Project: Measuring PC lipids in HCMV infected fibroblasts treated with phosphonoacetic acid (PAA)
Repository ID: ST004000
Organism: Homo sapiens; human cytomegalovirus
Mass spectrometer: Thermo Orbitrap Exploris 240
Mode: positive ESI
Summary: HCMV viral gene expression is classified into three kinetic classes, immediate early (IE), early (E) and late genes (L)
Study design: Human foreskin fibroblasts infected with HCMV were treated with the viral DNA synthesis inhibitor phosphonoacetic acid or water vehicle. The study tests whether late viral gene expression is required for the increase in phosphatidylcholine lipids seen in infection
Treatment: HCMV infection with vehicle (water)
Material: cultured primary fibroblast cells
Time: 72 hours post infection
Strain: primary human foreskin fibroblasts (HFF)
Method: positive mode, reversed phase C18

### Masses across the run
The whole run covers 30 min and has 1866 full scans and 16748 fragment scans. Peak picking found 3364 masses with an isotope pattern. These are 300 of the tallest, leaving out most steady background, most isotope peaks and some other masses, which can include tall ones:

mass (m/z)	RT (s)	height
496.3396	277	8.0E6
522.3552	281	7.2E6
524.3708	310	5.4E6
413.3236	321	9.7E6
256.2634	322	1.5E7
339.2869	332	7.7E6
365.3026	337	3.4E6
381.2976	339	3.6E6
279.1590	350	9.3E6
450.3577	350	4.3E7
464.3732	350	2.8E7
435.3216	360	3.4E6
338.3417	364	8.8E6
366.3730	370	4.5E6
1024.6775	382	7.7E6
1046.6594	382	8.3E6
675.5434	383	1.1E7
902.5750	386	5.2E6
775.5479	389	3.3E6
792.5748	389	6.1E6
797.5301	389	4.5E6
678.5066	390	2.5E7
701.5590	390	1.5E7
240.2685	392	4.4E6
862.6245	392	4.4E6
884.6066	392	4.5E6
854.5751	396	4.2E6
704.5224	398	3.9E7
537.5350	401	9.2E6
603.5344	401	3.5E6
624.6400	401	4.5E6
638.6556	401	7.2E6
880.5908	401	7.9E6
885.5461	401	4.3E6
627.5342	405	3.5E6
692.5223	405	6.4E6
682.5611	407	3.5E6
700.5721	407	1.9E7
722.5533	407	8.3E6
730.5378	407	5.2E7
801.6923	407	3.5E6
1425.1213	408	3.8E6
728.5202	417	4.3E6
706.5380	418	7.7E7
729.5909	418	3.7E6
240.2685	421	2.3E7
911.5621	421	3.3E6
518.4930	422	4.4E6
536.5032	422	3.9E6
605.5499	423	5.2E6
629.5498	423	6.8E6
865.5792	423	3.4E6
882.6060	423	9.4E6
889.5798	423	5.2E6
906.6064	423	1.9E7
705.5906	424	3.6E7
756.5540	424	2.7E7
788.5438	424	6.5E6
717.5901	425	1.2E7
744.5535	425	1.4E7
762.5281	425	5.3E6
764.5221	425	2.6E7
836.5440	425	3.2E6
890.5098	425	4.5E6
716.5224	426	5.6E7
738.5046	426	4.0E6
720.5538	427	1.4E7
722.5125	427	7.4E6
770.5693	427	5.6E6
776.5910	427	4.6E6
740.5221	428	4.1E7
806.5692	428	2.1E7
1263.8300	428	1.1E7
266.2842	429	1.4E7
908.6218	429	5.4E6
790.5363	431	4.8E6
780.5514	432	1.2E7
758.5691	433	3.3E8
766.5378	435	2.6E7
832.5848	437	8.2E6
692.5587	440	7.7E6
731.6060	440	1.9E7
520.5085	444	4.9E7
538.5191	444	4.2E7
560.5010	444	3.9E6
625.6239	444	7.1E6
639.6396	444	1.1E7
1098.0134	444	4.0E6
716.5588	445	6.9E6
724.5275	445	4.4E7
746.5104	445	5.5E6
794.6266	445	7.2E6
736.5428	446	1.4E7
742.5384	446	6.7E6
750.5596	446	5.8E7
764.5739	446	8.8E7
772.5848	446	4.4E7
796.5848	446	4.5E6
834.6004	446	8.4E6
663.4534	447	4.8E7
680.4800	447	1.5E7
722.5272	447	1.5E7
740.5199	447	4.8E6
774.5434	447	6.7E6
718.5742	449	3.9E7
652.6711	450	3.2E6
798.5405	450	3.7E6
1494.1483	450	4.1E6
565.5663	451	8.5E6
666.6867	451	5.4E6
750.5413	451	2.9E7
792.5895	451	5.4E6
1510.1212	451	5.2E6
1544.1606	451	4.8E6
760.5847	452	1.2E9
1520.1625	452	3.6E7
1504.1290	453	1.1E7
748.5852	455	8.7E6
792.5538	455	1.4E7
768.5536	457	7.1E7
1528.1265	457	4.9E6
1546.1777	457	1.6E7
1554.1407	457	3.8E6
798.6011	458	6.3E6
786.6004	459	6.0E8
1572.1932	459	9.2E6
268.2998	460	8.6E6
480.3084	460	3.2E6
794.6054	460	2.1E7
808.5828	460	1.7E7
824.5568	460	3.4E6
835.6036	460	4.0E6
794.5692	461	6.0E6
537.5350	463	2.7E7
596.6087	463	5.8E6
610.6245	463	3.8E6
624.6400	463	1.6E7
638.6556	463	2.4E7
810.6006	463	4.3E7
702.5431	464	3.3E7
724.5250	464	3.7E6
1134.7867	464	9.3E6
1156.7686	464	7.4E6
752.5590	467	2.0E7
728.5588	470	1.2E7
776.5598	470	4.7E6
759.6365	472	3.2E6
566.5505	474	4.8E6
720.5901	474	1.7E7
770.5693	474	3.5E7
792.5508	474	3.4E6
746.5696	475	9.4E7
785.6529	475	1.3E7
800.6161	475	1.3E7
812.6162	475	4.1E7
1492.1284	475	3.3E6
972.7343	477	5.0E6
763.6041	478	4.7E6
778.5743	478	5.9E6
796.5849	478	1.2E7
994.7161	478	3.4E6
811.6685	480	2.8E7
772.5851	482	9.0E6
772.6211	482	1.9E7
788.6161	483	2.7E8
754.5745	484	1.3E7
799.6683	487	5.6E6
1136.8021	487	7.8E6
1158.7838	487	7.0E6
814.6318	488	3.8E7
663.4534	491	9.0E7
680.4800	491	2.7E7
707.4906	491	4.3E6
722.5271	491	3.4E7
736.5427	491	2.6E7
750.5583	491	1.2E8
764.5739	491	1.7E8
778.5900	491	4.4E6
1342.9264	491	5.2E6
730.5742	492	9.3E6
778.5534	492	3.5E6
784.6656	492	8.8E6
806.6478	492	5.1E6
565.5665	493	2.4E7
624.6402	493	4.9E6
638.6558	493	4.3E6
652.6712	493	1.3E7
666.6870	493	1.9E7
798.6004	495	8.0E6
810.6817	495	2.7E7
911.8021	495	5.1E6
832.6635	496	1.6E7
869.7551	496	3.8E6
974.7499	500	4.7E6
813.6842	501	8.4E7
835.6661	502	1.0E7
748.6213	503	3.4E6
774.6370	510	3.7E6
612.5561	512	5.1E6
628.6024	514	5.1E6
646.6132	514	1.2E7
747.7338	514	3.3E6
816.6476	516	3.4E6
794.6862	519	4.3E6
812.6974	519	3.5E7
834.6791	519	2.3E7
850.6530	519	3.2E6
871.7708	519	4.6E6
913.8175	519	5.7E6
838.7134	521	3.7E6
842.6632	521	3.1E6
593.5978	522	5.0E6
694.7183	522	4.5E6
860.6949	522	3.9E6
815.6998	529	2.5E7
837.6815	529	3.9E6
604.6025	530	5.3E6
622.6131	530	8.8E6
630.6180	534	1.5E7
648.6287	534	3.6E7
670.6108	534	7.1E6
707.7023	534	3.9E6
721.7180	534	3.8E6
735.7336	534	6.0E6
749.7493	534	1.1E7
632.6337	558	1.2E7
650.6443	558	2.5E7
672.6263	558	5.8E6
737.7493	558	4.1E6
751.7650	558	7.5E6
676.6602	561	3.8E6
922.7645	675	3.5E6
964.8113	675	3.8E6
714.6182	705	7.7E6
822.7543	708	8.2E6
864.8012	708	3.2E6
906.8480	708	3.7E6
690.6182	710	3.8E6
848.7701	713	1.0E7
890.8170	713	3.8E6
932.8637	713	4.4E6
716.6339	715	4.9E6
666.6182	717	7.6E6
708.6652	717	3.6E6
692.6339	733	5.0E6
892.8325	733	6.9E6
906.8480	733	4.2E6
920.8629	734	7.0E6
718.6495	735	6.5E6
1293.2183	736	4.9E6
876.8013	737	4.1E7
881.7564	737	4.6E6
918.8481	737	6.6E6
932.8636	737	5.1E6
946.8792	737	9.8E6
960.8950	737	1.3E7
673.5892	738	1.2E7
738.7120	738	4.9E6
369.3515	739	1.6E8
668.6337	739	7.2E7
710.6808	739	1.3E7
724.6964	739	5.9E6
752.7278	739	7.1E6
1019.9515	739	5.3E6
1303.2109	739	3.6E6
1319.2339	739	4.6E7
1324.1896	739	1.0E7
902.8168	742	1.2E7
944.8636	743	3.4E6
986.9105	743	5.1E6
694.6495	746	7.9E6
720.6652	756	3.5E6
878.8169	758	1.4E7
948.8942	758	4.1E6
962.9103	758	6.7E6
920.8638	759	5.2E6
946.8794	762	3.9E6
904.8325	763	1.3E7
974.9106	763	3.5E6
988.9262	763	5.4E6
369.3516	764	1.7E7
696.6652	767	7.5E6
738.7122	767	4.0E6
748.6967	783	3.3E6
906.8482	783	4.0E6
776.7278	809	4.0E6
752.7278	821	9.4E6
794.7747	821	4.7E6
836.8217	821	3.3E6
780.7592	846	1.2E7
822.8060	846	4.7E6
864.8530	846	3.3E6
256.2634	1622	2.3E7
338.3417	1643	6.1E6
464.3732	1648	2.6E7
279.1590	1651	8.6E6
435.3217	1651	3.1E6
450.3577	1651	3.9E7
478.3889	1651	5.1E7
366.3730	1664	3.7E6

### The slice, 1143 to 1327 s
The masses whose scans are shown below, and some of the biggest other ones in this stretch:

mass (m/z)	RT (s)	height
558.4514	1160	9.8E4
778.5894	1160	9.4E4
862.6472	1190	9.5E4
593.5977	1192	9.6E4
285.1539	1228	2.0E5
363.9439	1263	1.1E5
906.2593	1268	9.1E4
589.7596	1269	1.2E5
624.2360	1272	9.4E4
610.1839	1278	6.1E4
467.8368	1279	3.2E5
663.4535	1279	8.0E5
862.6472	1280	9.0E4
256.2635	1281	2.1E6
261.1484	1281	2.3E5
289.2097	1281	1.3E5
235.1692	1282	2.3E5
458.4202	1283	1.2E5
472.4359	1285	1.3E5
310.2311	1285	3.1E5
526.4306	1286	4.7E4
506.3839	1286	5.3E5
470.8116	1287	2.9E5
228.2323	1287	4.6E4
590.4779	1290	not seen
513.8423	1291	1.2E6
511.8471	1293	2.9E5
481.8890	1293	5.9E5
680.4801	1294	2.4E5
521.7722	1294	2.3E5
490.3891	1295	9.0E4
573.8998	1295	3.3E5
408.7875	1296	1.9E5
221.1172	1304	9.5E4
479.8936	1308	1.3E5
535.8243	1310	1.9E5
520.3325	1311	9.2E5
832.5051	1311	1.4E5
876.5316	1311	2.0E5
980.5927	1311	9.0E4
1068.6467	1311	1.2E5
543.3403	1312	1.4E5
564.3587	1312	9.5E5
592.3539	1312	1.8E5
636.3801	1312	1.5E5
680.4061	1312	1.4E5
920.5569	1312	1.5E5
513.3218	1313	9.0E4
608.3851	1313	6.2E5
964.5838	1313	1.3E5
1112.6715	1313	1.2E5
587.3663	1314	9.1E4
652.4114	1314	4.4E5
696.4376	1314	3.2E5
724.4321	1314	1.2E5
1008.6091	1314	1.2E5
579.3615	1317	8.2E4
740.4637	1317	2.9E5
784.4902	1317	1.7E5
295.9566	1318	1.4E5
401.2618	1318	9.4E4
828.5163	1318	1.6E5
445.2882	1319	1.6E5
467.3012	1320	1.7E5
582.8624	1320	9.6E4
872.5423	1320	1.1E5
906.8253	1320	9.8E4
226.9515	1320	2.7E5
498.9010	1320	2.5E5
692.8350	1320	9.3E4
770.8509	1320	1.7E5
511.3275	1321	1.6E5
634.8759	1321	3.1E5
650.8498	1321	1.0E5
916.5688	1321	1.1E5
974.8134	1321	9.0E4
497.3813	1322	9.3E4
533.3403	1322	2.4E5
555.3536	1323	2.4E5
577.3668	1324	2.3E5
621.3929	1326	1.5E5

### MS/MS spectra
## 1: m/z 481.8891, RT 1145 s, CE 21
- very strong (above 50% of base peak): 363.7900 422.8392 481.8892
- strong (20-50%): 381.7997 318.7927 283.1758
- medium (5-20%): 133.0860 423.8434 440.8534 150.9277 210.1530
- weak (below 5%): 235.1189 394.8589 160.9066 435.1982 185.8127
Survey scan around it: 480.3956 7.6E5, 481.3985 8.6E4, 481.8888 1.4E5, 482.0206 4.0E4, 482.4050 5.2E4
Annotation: Likely inorganic or metal-containing ion. Estimated probability 0.80. The spectrum may be mixed.

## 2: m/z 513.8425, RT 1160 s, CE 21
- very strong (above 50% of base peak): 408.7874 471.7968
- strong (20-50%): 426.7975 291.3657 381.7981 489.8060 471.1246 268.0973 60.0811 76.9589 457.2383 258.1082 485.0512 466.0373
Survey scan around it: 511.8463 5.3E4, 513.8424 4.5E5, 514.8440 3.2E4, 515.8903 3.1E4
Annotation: Likely inorganic or metal-containing ion. This scan alone may not settle the call. Estimated probability 0.78.

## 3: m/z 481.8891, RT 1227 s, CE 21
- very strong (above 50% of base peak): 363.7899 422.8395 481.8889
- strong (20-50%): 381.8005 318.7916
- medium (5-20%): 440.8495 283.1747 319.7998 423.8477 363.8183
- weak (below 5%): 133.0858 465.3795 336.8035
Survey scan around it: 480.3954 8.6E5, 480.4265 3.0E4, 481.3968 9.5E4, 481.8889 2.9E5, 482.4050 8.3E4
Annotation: Likely inorganic or metal-containing ion. Estimated probability 0.80.

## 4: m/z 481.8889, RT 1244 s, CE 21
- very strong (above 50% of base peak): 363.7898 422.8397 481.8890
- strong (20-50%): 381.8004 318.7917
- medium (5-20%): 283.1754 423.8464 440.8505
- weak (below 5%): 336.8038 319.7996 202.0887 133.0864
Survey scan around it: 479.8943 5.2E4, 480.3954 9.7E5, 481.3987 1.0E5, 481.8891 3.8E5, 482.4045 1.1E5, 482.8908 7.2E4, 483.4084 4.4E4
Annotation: Likely inorganic or metal-containing ion. Estimated probability 0.80.

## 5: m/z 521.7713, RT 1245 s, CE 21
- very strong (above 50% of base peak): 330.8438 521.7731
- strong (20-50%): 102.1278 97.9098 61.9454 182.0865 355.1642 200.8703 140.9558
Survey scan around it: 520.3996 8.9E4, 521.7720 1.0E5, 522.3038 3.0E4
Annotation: Likely inorganic or metal-containing ion. Estimated probability 0.65.

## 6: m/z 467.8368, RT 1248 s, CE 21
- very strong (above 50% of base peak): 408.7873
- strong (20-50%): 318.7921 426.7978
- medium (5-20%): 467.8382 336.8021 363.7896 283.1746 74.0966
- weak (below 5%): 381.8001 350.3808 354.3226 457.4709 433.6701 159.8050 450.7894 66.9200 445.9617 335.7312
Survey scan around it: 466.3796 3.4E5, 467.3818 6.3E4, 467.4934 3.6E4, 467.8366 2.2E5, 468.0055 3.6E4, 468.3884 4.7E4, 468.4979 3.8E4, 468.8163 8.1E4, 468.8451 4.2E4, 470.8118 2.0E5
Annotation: Likely inorganic or metal-containing ion. Estimated probability 0.80.

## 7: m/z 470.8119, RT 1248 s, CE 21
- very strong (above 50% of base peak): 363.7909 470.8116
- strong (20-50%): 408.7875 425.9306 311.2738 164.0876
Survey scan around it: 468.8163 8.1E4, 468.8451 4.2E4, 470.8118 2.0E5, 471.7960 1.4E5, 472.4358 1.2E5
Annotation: Likely inorganic or metal-containing ion. Estimated probability 0.65.

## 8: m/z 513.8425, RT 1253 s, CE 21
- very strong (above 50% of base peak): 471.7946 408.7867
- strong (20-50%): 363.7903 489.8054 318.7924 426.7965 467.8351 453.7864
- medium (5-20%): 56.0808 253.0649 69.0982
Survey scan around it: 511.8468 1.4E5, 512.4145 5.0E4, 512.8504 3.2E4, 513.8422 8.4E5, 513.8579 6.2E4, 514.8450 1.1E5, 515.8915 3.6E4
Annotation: Likely inorganic or metal-containing ion. Estimated probability 0.80.

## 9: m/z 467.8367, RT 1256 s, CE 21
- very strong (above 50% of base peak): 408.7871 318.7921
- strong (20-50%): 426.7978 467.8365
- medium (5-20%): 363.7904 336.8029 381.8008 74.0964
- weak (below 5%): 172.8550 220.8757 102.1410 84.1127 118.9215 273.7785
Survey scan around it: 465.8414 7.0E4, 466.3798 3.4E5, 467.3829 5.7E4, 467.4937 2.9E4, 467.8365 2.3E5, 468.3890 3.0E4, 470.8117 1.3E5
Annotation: Likely inorganic or metal-containing ion. Estimated probability 0.80.

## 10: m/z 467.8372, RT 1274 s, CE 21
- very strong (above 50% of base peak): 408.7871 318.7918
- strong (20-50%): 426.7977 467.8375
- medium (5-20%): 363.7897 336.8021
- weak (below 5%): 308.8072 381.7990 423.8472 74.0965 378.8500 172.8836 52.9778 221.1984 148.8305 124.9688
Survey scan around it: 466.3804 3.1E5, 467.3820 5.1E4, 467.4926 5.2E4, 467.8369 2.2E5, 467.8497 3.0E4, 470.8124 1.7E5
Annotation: Likely inorganic or metal-containing ion. Estimated probability 0.80.

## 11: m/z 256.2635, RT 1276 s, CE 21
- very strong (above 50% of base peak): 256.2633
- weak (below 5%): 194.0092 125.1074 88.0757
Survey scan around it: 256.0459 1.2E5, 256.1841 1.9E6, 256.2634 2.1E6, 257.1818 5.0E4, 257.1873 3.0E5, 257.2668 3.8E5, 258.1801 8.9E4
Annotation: Composition C16H34NO+; not identified further. May be an in-source fragment.

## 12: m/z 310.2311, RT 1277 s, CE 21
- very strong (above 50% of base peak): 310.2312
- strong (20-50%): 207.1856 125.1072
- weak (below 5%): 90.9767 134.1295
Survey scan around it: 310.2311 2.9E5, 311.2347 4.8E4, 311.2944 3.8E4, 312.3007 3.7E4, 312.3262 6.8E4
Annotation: Tentative composition C17H32N3S+. Estimated probability 0.56.
Peaks: 125.1072 = C7H13N2+; 207.1856 = C13H23N2+; 310.2312 = precursor
Candidates for C17H31N3S [M+H]+, with the chance of each: 0.46 N,N'-dicyclohexylthiomorpholine-4-carboximidamide, C1CCC(N=C(NC2CCCCC2)N2CCSCC2)CC1; 0.54 other

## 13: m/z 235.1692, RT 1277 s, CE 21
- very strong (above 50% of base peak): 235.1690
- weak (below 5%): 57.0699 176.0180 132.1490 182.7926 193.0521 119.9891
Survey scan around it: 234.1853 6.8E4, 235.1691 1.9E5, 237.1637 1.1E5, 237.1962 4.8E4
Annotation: Tentative composition C15H23O2+.

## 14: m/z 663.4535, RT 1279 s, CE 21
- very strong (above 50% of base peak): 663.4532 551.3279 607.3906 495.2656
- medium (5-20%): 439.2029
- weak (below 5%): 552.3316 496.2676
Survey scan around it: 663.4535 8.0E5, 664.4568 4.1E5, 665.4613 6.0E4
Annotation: Likely Tris(2,4-di-tert-butylphenyl)phosphate, CC(C)(C)c1ccc(OP(=O)(Oc2ccc(C(C)(C)C)cc2C(C)(C)C)Oc2ccc(C(C)(C)C)cc2C(C)(C)C)c(C(C)(C)C)c1 (C42H63O4P, [M+H]+). Estimated probability 0.81.
Peaks: 439.2029 = C26H32O4P+; 495.2656 = C30H40O4P+; 551.3279 = C34H48O4P+; 607.3906 = C38H56O4P+ loss of C4H8; 663.4532 = precursor
Candidates for C42H63O4P [M+H]+, with the chance of each: 0.81 Tris(2,4-di-tert-butylphenyl)phosphate, CC(C)(C)c1ccc(OP(=O)(Oc2ccc(C(C)(C)C)cc2C(C)(C)C)Oc2ccc(C(C)(C)C)cc2C(C)(C)C)c(C(C)(C)C)c1; 0.19 other

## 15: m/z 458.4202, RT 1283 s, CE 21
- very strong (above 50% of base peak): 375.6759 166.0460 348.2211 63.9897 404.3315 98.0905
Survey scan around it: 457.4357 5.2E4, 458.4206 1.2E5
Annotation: Tentative composition C27H56NO4+. This scan alone may not settle the call. Much of the strong signal is not assigned to this ion.

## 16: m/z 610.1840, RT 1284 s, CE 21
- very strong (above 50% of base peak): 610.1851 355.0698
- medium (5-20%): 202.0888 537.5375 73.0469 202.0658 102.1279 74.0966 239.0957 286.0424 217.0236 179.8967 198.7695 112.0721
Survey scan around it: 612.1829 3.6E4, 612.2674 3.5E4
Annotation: Likely siloxane background ion. This scan alone may not settle the call. Estimated probability 0.93.

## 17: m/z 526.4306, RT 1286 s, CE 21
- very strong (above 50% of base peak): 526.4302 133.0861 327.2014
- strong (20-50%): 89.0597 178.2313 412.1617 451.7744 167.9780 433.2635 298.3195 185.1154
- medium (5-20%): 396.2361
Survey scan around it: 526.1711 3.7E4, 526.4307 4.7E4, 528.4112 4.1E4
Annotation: Tentative composition C27H60NO8+. The call may need more than this one scan.

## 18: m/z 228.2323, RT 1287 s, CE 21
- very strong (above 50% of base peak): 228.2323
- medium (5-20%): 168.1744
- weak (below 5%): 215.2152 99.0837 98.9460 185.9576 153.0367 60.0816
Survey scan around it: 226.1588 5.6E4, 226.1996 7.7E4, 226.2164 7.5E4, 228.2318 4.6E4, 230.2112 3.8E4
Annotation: Composition C14H30NO+; not identified further. This scan alone may not settle the call. Estimated probability 0.91.
Peaks: 60.0816 = C3H10N+; 168.1744 = C11H22N+ loss of C3H8O; 228.2323 = precursor

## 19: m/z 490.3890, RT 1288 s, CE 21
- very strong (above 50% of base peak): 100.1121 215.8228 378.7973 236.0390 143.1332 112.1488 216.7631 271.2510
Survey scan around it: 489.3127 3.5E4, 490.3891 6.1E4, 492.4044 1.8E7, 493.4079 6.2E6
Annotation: Tentative composition C30H52NO4+. Much of the strong signal is not assigned to this ion.

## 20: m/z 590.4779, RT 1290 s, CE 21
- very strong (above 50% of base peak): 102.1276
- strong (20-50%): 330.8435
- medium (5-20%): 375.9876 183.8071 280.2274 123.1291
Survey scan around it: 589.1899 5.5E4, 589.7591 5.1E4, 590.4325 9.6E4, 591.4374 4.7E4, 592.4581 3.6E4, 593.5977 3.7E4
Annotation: Tentative composition C36H64NO5+. Estimated probability 0.66.
Peaks: 102.1276 = C6H16N+; 280.2274 = C17H30NO2+

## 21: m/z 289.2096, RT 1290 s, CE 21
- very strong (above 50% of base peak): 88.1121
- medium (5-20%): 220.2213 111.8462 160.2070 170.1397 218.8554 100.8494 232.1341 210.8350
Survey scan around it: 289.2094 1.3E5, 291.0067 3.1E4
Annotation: Formula: undetermined. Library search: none.

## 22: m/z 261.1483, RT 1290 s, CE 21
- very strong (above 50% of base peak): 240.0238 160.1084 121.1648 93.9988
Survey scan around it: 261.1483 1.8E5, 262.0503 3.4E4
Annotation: Tentative composition C16H21O3+. This scan alone may not settle the call.

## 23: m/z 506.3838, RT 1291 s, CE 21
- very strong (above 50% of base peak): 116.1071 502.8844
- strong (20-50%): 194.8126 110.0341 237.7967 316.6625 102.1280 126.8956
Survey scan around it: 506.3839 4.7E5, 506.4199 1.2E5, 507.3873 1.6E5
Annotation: Tentative composition C30H52NO5+. Much of the strong signal is not assigned to this ion.

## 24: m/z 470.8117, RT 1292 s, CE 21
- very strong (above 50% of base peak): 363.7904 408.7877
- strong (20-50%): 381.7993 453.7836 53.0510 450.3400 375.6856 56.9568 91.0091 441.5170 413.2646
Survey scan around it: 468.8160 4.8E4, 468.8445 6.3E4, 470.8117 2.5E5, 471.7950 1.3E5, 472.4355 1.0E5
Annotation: Likely inorganic or metal-containing ion. Estimated probability 0.65.

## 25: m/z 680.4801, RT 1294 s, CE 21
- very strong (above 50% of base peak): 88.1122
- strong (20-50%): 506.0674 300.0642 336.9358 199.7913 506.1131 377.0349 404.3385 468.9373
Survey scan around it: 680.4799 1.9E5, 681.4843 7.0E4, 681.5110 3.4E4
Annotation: Composition C42H67NO4P+; not identified further. Another ion of the same compound would help confirm this.

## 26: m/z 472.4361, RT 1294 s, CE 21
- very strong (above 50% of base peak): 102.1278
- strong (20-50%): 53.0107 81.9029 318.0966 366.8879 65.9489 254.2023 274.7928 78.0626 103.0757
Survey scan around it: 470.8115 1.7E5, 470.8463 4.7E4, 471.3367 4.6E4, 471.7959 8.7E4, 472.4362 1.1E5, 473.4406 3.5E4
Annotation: Tentative composition C28H58NO4+. This scan alone may not settle the call. Much of the strong signal is not assigned to this ion.

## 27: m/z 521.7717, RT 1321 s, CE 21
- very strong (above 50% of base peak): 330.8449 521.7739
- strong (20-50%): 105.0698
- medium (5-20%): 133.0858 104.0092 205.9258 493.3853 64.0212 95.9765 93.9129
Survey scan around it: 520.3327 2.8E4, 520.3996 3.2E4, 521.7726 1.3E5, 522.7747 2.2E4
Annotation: Formula: undetermined. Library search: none.

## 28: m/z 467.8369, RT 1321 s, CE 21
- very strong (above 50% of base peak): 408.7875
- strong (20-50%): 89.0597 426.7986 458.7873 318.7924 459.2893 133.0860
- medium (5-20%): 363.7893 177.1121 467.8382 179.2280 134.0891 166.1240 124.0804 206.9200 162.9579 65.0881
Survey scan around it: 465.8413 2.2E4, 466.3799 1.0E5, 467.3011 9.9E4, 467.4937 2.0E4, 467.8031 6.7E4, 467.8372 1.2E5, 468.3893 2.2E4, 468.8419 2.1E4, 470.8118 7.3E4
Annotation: Likely inorganic or metal-containing ion. Estimated probability 0.80. The spectrum may be mixed.

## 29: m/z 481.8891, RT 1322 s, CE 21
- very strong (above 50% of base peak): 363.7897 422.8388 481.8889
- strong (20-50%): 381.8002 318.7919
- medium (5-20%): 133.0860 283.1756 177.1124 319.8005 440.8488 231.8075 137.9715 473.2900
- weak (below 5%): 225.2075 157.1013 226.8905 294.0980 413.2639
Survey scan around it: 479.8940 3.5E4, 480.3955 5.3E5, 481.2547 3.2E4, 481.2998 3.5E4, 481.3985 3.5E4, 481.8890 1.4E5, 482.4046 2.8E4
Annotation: Likely inorganic or metal-containing ion. Estimated probability 0.80.

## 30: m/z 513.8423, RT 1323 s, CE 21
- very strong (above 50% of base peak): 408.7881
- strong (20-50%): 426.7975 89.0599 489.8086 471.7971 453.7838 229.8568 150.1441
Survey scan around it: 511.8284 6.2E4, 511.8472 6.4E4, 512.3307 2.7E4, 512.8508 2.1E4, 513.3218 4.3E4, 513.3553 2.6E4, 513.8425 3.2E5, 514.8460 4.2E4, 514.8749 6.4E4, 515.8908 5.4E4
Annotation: Likely inorganic or metal-containing ion. Estimated probability 0.65.

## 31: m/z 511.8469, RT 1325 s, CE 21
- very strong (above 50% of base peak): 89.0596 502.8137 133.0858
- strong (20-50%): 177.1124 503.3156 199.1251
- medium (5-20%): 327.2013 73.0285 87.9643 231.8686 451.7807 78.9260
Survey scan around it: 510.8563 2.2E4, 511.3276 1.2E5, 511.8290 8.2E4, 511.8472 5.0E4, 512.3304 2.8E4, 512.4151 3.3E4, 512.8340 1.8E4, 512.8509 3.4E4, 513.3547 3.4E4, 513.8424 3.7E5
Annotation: Formula: undetermined. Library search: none. The spectrum may be mixed.

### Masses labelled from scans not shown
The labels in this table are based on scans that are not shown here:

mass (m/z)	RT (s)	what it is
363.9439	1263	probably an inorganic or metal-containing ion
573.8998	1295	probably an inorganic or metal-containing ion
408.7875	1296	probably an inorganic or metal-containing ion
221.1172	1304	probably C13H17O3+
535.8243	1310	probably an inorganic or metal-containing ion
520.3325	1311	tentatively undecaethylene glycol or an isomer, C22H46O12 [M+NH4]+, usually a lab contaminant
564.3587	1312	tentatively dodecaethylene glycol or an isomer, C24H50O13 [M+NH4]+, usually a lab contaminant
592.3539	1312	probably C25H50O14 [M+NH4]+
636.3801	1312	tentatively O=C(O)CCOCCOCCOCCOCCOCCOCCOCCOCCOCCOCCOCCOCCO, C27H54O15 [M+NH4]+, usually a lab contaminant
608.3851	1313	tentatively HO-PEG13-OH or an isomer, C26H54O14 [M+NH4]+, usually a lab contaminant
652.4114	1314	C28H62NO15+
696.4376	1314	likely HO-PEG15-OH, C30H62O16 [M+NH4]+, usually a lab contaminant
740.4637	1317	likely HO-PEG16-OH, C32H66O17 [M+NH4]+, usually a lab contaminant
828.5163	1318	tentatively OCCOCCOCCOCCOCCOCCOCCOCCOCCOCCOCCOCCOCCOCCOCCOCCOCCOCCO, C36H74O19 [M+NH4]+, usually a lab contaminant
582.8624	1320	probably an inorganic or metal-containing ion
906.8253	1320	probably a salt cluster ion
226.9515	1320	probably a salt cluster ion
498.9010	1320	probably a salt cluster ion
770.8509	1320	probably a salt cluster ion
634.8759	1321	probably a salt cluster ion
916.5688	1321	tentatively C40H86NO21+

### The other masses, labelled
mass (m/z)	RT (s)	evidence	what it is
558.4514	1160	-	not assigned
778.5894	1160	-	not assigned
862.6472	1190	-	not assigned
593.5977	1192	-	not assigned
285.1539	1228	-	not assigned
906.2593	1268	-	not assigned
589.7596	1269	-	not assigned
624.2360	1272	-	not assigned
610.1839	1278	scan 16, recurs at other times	probably a siloxane background ion (perhaps background, or a peak's tail)
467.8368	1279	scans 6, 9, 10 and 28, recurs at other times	probably an inorganic or metal-containing ion (perhaps background, or a peak's tail)
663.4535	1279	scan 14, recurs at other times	likely Tris(2,4-di-tert-butylphenyl)phosphate, C42H63O4P [M+H]+, usually a lab contaminant (perhaps background, or a peak's tail)
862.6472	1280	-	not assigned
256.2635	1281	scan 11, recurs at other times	probably C16H34NO+ (perhaps background, or a peak's tail)
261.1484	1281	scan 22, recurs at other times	tentatively C16H21O3+ (perhaps background, or a peak's tail)
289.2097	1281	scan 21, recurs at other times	not assigned (perhaps background, or a peak's tail)
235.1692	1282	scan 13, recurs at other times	tentatively C15H23O2+ (perhaps background, or a peak's tail)
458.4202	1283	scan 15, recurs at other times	tentatively C27H56NO4+ (the spectrum may be mixed) (perhaps background, or a peak's tail)
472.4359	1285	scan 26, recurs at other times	tentatively C28H58NO4+ (the spectrum may be mixed) (perhaps background, or a peak's tail)
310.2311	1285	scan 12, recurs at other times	tentatively C17H32N3S+ (perhaps background, or a peak's tail)
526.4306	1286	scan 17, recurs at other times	tentatively C27H60NO8+ (perhaps background, or a peak's tail)
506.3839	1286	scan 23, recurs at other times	tentatively C30H52NO5+ (the spectrum may be mixed) (perhaps background, or a peak's tail)
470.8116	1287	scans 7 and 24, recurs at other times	probably an inorganic or metal-containing ion (perhaps background, or a peak's tail)
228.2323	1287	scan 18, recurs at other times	probably C14H30NO+ (perhaps background, or a peak's tail)
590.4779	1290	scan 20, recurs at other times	tentatively C36H64NO5+ (not in the survey scan, so doubtful) (perhaps background, or a peak's tail)
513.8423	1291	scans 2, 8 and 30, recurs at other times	probably an inorganic or metal-containing ion (perhaps background, or a peak's tail)
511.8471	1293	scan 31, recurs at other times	not assigned (perhaps background, or a peak's tail)
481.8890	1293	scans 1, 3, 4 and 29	probably an inorganic or metal-containing ion
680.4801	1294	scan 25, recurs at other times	probably C42H67NO4P+ (perhaps background, or a peak's tail)
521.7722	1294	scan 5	probably an inorganic or metal-containing ion
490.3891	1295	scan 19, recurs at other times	tentatively C30H52NO4+ (the spectrum may be mixed) (perhaps background, or a peak's tail)
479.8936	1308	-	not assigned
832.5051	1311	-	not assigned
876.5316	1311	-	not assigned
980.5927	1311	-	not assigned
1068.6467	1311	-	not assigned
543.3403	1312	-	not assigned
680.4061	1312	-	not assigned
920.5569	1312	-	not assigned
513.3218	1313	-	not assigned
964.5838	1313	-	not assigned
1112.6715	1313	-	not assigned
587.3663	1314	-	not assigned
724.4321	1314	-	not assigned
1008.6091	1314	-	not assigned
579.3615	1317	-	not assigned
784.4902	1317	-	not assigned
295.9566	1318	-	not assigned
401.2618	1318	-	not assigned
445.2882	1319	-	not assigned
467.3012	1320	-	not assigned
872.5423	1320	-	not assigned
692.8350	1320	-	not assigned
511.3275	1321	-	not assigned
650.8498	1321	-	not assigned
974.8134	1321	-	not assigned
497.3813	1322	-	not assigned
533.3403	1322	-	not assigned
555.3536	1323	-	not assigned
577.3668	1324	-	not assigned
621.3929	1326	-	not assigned